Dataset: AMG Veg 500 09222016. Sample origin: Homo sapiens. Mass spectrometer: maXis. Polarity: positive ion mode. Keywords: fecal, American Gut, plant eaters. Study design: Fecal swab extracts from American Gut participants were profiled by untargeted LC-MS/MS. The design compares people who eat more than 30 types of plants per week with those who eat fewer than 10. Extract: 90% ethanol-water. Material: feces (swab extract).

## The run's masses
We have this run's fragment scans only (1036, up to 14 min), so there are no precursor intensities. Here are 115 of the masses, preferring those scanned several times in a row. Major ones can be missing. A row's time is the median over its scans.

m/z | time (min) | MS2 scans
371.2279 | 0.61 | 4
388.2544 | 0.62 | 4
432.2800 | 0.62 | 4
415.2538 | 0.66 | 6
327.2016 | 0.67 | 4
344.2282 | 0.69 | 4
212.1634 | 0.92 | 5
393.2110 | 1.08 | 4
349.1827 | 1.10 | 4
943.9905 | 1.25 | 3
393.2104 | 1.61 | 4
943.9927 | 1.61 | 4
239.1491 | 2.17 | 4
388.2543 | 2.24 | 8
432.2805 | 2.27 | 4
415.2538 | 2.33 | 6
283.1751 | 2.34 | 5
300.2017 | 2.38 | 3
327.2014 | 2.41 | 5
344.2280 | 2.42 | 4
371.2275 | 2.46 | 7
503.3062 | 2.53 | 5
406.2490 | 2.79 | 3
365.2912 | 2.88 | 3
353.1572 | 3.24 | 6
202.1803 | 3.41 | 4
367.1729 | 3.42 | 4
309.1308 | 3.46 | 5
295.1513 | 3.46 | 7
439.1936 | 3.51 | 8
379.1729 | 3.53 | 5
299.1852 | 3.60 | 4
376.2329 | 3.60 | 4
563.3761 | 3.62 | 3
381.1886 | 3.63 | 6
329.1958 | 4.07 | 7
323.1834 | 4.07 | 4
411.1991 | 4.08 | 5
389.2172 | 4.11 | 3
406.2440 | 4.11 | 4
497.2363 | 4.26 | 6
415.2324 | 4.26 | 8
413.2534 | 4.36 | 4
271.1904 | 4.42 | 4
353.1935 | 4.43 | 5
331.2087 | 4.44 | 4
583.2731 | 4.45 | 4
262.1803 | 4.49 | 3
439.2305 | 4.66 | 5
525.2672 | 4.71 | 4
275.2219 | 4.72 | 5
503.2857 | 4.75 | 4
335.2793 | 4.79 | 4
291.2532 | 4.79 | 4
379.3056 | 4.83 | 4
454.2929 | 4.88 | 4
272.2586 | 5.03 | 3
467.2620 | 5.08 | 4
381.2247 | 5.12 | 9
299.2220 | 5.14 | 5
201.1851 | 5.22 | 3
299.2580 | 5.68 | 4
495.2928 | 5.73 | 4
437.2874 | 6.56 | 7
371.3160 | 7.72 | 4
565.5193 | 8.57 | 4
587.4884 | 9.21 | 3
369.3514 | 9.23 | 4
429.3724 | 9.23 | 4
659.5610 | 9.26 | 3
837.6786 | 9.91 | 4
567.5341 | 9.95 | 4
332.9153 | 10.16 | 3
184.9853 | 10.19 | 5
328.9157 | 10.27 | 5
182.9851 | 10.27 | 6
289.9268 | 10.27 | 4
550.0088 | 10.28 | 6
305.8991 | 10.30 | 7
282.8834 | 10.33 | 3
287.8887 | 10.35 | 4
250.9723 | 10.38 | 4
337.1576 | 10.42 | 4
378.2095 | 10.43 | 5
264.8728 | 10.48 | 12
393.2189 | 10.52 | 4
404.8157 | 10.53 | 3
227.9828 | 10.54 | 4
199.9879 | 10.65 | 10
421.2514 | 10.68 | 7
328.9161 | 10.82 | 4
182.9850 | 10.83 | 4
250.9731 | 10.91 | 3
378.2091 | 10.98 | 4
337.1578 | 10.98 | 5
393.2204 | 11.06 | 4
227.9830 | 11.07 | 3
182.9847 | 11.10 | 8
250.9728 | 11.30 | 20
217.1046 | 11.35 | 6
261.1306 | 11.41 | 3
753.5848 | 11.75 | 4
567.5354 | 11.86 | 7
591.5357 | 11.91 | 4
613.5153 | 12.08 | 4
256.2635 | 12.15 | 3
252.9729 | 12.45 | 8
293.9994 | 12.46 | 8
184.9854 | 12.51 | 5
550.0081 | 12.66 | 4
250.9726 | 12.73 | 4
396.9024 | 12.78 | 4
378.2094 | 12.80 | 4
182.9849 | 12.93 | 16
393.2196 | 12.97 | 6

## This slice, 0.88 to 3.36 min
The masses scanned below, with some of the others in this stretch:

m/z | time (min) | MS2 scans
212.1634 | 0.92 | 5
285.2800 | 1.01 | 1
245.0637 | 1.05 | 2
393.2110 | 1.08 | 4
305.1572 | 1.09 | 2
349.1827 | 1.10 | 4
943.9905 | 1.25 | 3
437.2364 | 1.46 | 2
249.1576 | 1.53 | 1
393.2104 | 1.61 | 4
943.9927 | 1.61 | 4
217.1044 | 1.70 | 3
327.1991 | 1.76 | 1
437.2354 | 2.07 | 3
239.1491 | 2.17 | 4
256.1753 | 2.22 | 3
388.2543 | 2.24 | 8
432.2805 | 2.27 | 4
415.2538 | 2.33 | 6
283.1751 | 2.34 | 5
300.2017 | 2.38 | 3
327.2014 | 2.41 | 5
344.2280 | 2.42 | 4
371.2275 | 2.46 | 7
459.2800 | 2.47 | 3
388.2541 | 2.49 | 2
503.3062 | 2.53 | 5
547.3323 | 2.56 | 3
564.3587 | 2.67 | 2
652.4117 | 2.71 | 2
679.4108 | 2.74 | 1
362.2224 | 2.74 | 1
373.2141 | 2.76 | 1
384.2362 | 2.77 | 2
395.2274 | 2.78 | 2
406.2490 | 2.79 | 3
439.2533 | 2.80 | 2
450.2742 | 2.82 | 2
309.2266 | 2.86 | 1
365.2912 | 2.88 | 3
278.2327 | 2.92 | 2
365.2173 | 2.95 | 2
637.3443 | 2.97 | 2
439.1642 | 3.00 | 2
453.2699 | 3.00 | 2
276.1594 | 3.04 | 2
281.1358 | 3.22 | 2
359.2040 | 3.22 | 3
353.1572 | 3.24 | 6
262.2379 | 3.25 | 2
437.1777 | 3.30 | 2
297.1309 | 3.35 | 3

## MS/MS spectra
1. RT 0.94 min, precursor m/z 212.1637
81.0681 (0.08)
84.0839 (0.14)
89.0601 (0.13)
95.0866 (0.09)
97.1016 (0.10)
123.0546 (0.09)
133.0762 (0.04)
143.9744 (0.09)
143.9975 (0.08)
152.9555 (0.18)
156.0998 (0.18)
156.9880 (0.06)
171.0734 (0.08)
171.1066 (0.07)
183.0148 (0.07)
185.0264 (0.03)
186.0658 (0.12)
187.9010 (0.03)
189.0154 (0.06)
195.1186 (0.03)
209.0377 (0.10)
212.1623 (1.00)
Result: Mass differences fit C4H8 to 156.0998.

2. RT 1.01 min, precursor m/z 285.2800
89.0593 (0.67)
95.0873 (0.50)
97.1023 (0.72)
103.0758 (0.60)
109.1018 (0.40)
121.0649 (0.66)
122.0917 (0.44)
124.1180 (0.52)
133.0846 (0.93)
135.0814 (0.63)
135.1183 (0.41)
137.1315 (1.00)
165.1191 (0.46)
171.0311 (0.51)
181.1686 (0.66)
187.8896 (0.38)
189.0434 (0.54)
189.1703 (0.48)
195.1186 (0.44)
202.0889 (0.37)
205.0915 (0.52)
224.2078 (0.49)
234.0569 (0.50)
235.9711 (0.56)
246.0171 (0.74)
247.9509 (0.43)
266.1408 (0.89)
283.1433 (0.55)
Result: Small ions: 89.0593 C4H9O2+.

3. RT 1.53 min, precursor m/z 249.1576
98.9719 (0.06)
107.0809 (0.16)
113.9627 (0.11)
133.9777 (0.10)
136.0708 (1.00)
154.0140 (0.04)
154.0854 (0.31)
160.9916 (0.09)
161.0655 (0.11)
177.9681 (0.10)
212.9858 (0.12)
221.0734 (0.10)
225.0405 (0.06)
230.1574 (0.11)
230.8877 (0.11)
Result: Small ions: 154.0854 C8H12NO2+, 107.0809 C3H11N2O2+.

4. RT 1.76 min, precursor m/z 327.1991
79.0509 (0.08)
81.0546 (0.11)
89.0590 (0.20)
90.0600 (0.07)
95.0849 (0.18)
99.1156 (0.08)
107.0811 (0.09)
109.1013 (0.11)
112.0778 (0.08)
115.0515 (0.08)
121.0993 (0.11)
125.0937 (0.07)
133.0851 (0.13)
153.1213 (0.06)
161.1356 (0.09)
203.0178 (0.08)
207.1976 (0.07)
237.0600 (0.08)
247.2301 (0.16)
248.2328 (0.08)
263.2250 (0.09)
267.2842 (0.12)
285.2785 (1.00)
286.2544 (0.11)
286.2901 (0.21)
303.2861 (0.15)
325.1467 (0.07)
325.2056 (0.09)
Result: Tentative composition C18H31O3S+. This spectrum alone may not be enough to confirm it. Much of the strong signal is not assigned to this ion.

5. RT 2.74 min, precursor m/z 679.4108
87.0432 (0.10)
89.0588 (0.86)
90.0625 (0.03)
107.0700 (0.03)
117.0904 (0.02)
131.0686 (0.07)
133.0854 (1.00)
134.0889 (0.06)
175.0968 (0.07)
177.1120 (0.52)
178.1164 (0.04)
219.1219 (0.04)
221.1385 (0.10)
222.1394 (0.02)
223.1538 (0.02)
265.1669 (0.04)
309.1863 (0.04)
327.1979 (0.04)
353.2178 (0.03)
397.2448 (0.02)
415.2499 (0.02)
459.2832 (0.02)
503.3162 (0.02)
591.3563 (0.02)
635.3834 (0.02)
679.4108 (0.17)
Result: Tentatively HO-PEG15-OH, OCCOCCOCCOCCOCCOCCOCCOCCOCCOCCOCCOCCOCCOCCOCCO (C30H62O16, [M+H]+). Class: Organooxygen compounds.
Possible structures for C30H62O16 [M+H]+ (probability): HO-PEG15-OH, OCCOCCOCCOCCOCCOCCOCCOCCOCCOCCOCCOCCOCCOCCOCCO (0.69); none of these (0.31)
Annotated peaks: 87.0432 C4H7O2+; 89.0588 C4H9O2+; 133.0854 C6H13O3+; 175.0968 C8H15O4+; 177.1120 C8H17O4+; 679.4108 C30H63O16+ precursor

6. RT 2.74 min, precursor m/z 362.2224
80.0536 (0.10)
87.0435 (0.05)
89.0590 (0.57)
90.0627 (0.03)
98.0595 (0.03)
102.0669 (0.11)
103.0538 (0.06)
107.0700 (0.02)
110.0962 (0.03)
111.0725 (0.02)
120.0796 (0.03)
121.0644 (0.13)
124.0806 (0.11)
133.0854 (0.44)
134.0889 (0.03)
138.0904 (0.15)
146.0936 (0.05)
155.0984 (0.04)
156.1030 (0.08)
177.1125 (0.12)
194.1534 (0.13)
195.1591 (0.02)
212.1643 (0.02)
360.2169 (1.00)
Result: Small ions: 138.0904 C8H12NO+, 133.0854 C6H13O3+, 121.0644 C8H9O+, 103.0538 C8H7+, 89.0590 C4H9O2+, 87.0435 C4H7O2+.

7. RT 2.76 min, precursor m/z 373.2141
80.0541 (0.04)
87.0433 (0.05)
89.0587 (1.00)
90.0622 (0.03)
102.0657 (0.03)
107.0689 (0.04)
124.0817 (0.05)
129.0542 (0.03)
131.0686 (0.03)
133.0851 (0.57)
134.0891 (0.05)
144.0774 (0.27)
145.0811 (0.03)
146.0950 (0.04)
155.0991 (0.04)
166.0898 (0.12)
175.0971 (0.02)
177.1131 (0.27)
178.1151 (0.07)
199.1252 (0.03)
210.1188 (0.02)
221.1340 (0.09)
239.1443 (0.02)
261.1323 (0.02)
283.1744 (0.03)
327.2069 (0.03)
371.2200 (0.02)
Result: Likely magnesium adduct ion: MgC11H33N4O8+.

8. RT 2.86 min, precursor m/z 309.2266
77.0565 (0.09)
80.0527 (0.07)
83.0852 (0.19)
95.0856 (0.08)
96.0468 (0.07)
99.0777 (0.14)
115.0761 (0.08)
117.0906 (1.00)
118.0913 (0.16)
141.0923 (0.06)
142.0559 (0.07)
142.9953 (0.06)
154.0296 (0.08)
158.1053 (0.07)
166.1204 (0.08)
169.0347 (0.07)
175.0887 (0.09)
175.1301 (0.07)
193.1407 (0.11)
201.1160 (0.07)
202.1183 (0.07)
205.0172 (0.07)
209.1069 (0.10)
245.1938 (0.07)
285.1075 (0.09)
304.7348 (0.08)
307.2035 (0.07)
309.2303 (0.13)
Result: Small ions: 117.0906 C6H13O2+, 95.0856 C7H11+, 83.0852 C6H11+.

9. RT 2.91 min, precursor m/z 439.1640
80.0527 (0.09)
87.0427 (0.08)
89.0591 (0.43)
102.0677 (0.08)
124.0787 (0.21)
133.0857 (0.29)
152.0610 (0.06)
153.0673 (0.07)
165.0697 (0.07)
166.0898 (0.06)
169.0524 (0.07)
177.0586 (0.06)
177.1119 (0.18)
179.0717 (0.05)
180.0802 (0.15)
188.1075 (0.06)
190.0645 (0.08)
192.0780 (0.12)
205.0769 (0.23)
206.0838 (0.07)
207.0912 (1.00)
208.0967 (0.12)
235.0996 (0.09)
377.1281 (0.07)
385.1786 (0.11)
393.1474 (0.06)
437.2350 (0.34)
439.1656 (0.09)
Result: C22H24ClN6O2+; most likely C22H23ClN6O2 as [M+H]+. No structure assigned. Class: Azoles.
Possible structures for C22H23ClN6O2 [M+H]+ (probability): CCCC(O)c1nc(Cl)c(CO)n1Cc1ccc(-c2ccccc2-c2nn[nH]n2)cc1 (0.35); CCCCc1nc(Cl)c(C(O)O)n1Cc1ccc(-c2ccccc2-c2nn[nH]n2)cc1 (0.16); CC(O)CCc1nc(Cl)c(CO)n1Cc1ccc(-c2ccccc2-c2nn[nH]n2)cc1 (0.10); none of these (0.39)
Annotated peaks: 153.0673 C6H14ClO2+; 165.0697 C13H9+; 169.0524 C8H10ClN2+; 180.0802 C13H10N+; 190.0645 C14H8N+; 192.0780 C8H15ClNO2+; 205.0769 C13H14Cl+; 207.0912 C14H11N2+; 235.0996 C13H16ClN2+; 439.1656 C22H24ClN6O2+ precursor

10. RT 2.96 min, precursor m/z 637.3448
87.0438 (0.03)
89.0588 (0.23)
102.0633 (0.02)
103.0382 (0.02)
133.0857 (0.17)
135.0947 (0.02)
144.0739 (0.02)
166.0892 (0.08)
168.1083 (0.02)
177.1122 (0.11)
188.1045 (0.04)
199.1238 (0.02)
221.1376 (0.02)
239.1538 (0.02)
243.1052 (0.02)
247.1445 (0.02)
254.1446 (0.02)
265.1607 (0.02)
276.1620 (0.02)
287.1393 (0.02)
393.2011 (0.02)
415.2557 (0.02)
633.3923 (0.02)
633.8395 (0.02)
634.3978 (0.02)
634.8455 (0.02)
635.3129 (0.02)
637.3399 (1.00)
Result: Small ions: 133.0857 C6H13O3+, 103.0382 C4H7O3+, 89.0588 C4H9O2+, 87.0438 C4H7O2+.

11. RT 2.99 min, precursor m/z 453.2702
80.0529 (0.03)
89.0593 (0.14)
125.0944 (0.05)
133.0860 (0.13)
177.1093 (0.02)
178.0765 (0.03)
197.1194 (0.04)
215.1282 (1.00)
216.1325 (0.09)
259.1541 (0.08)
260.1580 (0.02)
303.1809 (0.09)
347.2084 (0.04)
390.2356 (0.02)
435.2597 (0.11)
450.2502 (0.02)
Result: Tentative composition C21H41O10+. This scan alone may not settle the call.

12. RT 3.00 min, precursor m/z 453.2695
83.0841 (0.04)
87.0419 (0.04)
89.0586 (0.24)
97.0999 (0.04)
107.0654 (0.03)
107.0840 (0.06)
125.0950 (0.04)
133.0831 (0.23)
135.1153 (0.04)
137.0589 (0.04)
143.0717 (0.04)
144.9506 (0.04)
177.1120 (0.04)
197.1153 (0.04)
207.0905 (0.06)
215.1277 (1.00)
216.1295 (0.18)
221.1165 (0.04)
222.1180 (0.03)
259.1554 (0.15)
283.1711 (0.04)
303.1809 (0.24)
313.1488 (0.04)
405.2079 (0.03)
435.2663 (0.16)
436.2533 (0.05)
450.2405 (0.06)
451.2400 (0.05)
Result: C21H41O10+; most likely C21H40O10 as [M+H]+. No structure assigned. This scan alone may not settle the call.
Possible structures for C21H40O10 [M+H]+ (probability): O=C(CCCCCCCC(=O)OCCOCCOCCO)OCCOCCOCCO (in silico) (0.06); O=C(CCCCCCCC(=O)OCCOCCOCCOCCO)OCCOCCO (in silico) (0.05); none of these (0.89)
Annotated peaks: 89.0586 C4H9O2+; 215.1277 C11H19O4+; 221.1165 C13H17O3+

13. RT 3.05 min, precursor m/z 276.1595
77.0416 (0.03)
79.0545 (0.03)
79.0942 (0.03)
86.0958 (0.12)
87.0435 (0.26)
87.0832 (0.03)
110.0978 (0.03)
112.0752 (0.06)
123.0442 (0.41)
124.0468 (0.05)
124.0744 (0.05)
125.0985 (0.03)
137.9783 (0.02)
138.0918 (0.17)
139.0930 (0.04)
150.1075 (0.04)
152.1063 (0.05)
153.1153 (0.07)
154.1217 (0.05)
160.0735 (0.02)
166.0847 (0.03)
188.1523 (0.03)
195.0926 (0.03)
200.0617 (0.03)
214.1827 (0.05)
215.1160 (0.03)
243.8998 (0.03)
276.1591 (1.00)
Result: C16H22NO3+; most likely C16H21NO3 as [M+H]+. No structure assigned.
Annotated peaks: 79.0545 C6H7+ loss of C10H15NO3; 86.0958 C5H12N+ loss of C11H10O3; 87.0435 C4H7O2+ loss of C12H15NO; 112.0752 C6H10NO+ loss of C10H12O2; 123.0442 C7H7O2+ loss of C9H15NO; 124.0744 C7H10NO+ loss of C9H12O2; 138.0918 C8H12NO+ loss of C8H10O2; 152.1063 C9H14NO+ loss of C7H8O2; 154.1217 C9H16NO+ loss of C7H6O2; 166.0847 C9H12NO2+ loss of C7H10O; 276.1591 C16H22NO3+ precursor

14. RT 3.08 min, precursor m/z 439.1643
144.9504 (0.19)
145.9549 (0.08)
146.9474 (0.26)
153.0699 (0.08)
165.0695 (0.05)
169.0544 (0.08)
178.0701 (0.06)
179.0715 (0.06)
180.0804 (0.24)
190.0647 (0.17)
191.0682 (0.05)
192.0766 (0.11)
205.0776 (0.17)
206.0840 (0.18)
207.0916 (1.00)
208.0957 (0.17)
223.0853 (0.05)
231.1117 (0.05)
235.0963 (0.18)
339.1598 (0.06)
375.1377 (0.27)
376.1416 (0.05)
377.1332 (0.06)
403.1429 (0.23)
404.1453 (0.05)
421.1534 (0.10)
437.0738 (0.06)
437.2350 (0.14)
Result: C22H24ClN6O2+; most likely C22H23ClN6O2 as [M+H]+. No structure assigned. Class: Azoles.
Possible structures for C22H23ClN6O2 [M+H]+ (probability): CC(O)CCc1nc(Cl)c(CO)n1Cc1ccc(-c2ccccc2-c2nn[nH]n2)cc1 (0.19); CCCC(O)c1nc(Cl)c(CO)n1Cc1ccc(-c2ccccc2-c2nn[nH]n2)cc1 (0.15); none of these (0.66)
Annotated peaks: 153.0699 C12H9+; 165.0695 C13H9+; 180.0804 C13H10N+; 190.0647 C14H8N+; 192.0766 C9H10N3O2+; 205.0776 C13H14Cl+; 207.0916 C14H11N2+; 223.0853 C14H11N2O+; 235.0963 C14H11N4+; 403.1429 C22H20ClN6+ loss of 2 H2O; 421.1534 C22H22ClN6O+ loss of H2O

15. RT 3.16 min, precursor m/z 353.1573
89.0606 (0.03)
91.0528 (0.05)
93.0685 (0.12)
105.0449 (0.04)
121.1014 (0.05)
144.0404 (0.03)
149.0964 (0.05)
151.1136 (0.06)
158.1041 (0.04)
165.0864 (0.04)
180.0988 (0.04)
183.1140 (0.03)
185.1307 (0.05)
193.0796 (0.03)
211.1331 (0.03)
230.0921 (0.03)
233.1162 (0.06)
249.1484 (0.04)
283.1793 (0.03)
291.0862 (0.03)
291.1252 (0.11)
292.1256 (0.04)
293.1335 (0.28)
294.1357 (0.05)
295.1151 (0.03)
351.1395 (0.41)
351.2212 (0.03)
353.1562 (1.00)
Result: Tentative composition C16H26NaO7+.

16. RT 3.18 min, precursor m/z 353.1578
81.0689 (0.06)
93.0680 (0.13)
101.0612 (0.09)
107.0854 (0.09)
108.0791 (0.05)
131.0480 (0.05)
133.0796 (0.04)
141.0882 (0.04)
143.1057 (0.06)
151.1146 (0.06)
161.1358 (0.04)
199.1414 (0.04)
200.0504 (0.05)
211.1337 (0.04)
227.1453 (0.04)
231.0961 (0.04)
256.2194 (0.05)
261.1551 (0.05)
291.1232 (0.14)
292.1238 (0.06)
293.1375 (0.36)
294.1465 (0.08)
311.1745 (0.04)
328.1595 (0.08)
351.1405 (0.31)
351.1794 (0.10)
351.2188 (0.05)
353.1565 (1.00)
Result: Tentative composition C16H26NaO7+. This scan alone may not settle the call.

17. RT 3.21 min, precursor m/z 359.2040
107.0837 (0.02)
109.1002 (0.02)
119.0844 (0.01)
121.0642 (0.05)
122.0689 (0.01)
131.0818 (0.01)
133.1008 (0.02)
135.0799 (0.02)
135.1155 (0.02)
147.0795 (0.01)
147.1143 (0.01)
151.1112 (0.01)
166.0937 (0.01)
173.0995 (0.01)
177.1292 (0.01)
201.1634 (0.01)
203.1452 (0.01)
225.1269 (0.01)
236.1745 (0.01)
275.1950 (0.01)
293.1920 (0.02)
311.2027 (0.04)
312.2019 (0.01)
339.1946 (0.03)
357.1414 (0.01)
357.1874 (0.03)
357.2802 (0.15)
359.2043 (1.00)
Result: Tentative composition C22H31O2S+.

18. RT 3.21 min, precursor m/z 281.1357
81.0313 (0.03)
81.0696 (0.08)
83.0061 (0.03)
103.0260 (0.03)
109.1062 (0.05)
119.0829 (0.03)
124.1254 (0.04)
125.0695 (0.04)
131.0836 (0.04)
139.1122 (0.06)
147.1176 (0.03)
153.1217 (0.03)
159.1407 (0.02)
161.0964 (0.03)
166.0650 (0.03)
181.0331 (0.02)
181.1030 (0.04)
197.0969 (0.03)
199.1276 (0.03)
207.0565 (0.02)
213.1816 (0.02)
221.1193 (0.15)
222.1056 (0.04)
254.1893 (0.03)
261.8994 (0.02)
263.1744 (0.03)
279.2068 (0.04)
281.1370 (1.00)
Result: Mass differences fit C6H10O5 to 119.0829. Small ions: 81.0696 C6H9+.

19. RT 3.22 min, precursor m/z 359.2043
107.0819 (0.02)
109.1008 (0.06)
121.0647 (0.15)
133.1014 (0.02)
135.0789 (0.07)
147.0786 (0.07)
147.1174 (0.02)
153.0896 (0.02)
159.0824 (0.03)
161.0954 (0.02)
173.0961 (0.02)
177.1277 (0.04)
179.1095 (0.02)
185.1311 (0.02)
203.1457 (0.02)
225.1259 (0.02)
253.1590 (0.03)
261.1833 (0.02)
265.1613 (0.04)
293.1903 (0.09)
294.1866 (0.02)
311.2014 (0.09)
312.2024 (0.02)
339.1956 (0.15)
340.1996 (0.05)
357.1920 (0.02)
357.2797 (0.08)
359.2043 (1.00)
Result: Tentative composition C22H31O2S+.

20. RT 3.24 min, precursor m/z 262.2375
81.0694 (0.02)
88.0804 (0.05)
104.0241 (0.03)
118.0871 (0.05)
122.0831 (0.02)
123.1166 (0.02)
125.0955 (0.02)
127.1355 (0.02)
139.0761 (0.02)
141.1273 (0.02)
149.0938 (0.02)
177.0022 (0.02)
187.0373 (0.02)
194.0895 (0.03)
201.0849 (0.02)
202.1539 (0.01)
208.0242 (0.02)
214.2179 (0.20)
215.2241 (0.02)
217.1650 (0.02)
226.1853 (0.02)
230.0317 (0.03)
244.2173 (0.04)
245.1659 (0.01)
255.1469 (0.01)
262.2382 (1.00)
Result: Not annotated.

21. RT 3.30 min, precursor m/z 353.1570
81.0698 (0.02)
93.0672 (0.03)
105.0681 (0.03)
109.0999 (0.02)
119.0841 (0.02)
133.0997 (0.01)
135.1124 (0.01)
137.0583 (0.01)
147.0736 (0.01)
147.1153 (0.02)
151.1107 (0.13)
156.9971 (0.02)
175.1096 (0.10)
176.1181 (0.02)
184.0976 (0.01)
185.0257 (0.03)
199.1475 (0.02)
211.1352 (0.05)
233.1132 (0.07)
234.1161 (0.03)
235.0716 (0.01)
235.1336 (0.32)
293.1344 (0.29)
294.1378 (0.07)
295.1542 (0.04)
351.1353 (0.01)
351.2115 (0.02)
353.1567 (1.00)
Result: Ion formula C16H26NaO7+; adduct and structure open.
Annotated peaks: 81.0698 C6H9+; 109.0999 C8H13+; 119.0841 C9H11+; 137.0583 C8H9O2+; 147.1153 C11H15+; 151.1107 C10H15O+; 175.1096 C10H16NaO+ loss of C6H10O6; 199.1475 C15H19+; 233.1132 C12H18NaO3+ loss of C4H8O4; 293.1344 C14H22NaO5+ loss of C2H4O2; 353.1567 C16H26NaO7+ precursor

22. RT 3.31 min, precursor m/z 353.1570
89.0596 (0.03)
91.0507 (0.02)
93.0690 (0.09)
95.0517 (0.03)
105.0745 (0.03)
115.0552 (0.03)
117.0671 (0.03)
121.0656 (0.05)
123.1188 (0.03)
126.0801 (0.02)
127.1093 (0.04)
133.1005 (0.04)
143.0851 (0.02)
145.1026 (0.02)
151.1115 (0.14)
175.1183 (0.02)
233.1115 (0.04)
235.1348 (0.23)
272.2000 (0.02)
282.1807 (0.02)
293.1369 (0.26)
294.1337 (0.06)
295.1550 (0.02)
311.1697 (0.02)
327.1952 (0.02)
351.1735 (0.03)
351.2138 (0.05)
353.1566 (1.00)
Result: Tentative composition C16H26NaO7+.

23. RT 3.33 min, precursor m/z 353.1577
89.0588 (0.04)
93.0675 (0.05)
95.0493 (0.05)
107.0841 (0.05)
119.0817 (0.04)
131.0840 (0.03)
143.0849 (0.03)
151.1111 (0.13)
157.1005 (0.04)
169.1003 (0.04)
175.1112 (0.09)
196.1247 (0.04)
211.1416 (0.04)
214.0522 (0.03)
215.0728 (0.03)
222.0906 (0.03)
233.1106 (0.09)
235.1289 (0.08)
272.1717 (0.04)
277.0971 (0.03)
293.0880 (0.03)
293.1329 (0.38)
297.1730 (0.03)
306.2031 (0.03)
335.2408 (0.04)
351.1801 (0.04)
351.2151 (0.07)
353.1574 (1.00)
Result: Tentative composition C16H26NaO7+. This scan alone may not settle the call.
Annotated peaks: 89.0588 C4H9O2+; 95.0493 C6H7O+; 107.0841 C8H11+; 143.0849 C11H11+; 151.1111 C10H15O+; 157.1005 C12H13+; 169.1003 C13H13+; 175.1112 C12H15O+; 196.1247 C15H16+•; 235.1289 C12H20NaO3+ loss of C4H6O4; 353.1574 C16H26NaO7+ precursor

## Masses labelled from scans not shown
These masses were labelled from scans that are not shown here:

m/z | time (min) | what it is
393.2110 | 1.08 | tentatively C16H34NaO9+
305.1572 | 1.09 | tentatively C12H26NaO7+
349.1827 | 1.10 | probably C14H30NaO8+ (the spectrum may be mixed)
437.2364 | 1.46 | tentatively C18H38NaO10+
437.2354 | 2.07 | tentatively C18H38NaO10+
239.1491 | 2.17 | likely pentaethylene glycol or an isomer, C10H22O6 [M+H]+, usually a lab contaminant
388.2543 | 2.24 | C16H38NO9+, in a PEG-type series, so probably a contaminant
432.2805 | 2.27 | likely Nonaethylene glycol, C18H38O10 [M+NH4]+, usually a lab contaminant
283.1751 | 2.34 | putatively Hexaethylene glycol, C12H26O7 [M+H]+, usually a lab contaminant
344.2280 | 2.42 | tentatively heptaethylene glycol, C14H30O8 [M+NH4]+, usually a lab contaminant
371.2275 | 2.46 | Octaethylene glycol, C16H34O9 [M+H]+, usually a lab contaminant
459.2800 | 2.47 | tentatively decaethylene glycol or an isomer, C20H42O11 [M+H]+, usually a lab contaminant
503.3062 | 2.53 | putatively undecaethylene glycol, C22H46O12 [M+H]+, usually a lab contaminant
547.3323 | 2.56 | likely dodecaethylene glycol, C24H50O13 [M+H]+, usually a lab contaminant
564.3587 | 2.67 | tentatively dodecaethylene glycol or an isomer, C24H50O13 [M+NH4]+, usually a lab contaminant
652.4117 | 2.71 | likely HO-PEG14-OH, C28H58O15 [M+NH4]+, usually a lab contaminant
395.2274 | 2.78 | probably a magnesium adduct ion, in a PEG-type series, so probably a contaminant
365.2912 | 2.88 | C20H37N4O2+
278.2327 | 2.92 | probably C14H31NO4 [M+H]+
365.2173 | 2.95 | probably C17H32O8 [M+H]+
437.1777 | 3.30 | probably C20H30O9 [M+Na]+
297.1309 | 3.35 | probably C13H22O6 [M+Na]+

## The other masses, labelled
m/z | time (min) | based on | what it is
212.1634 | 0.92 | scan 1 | no label
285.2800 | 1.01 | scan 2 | no label
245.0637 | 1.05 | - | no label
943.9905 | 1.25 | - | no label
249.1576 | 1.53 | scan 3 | no label
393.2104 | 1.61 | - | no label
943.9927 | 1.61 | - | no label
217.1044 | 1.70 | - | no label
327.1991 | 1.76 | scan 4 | tentatively C18H31O3S+ (the spectrum may be mixed)
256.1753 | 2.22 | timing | probably [M+NH4]+ of the molecule that gives 239.1491 (likely pentaethylene glycol or an isomer), usually a lab contaminant
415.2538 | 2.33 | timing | probably [M+H]+ of the molecule that gives 432.2805 (likely Nonaethylene glycol), usually a lab contaminant
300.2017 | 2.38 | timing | probably [M+NH4]+ of the molecule that gives 283.1751 (putatively Hexaethylene glycol), usually a lab contaminant
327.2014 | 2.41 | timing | probably [M+H]+ of the molecule that gives 344.2280 (tentatively heptaethylene glycol), usually a lab contaminant
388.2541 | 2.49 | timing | probably [M+NH4]+ of the molecule that gives 371.2275 (Octaethylene glycol), usually a lab contaminant
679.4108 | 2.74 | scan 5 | tentatively HO-PEG15-OH, C30H62O16 [M+H]+, usually a lab contaminant
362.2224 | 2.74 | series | probably an ethoxylated polymer, in a series with steps of C2H4O
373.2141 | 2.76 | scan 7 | probably a magnesium adduct ion, in a PEG-type series, so probably a contaminant
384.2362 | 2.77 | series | probably an ethoxylated polymer, in a series with steps of C2H4O
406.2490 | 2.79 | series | probably an ethoxylated polymer, in a series with steps of C2H4O
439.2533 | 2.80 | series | probably an ethoxylated polymer, in a series with steps of C2H4O
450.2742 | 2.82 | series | probably an ethoxylated polymer, in a series with steps of C2H4O
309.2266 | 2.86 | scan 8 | no label
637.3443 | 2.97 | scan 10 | no label
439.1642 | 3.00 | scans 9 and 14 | probably C22H23ClN6O2 [M+H]+
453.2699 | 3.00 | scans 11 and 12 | probably C21H40O10 [M+H]+
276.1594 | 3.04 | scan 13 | probably C16H21NO3 [M+H]+
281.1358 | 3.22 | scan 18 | no label
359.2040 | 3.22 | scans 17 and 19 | tentatively C22H31O2S+
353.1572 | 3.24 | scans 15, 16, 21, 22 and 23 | tentatively C16H26NaO7+
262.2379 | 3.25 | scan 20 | no label

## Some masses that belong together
- At 2.17 min, 2 masses probably come from one molecule, likely pentaethylene glycol or an isomer (C10H22O6), usually a lab contaminant: 239.1491 [M+H]+ and 256.1753 [M+NH4]+.
- At 2.27 min, 2 masses probably come from one molecule, likely Nonaethylene glycol (C18H38O10), usually a lab contaminant: 432.2805 [M+NH4]+ and 415.2538 [M+H]+.
- At 2.34 min, 2 masses probably come from one molecule, putatively Hexaethylene glycol (C12H26O7), usually a lab contaminant: 283.1751 [M+H]+ and 300.2017 [M+NH4]+.
- At 2.42 min, 2 masses probably come from one molecule, tentatively heptaethylene glycol (C14H30O8), usually a lab contaminant: 344.2280 [M+NH4]+ and 327.2014 [M+H]+.
- At 2.46 min, 2 masses probably come from one molecule, Octaethylene glycol (C16H34O9), usually a lab contaminant: 371.2275 [M+H]+ and 388.2541 [M+NH4]+.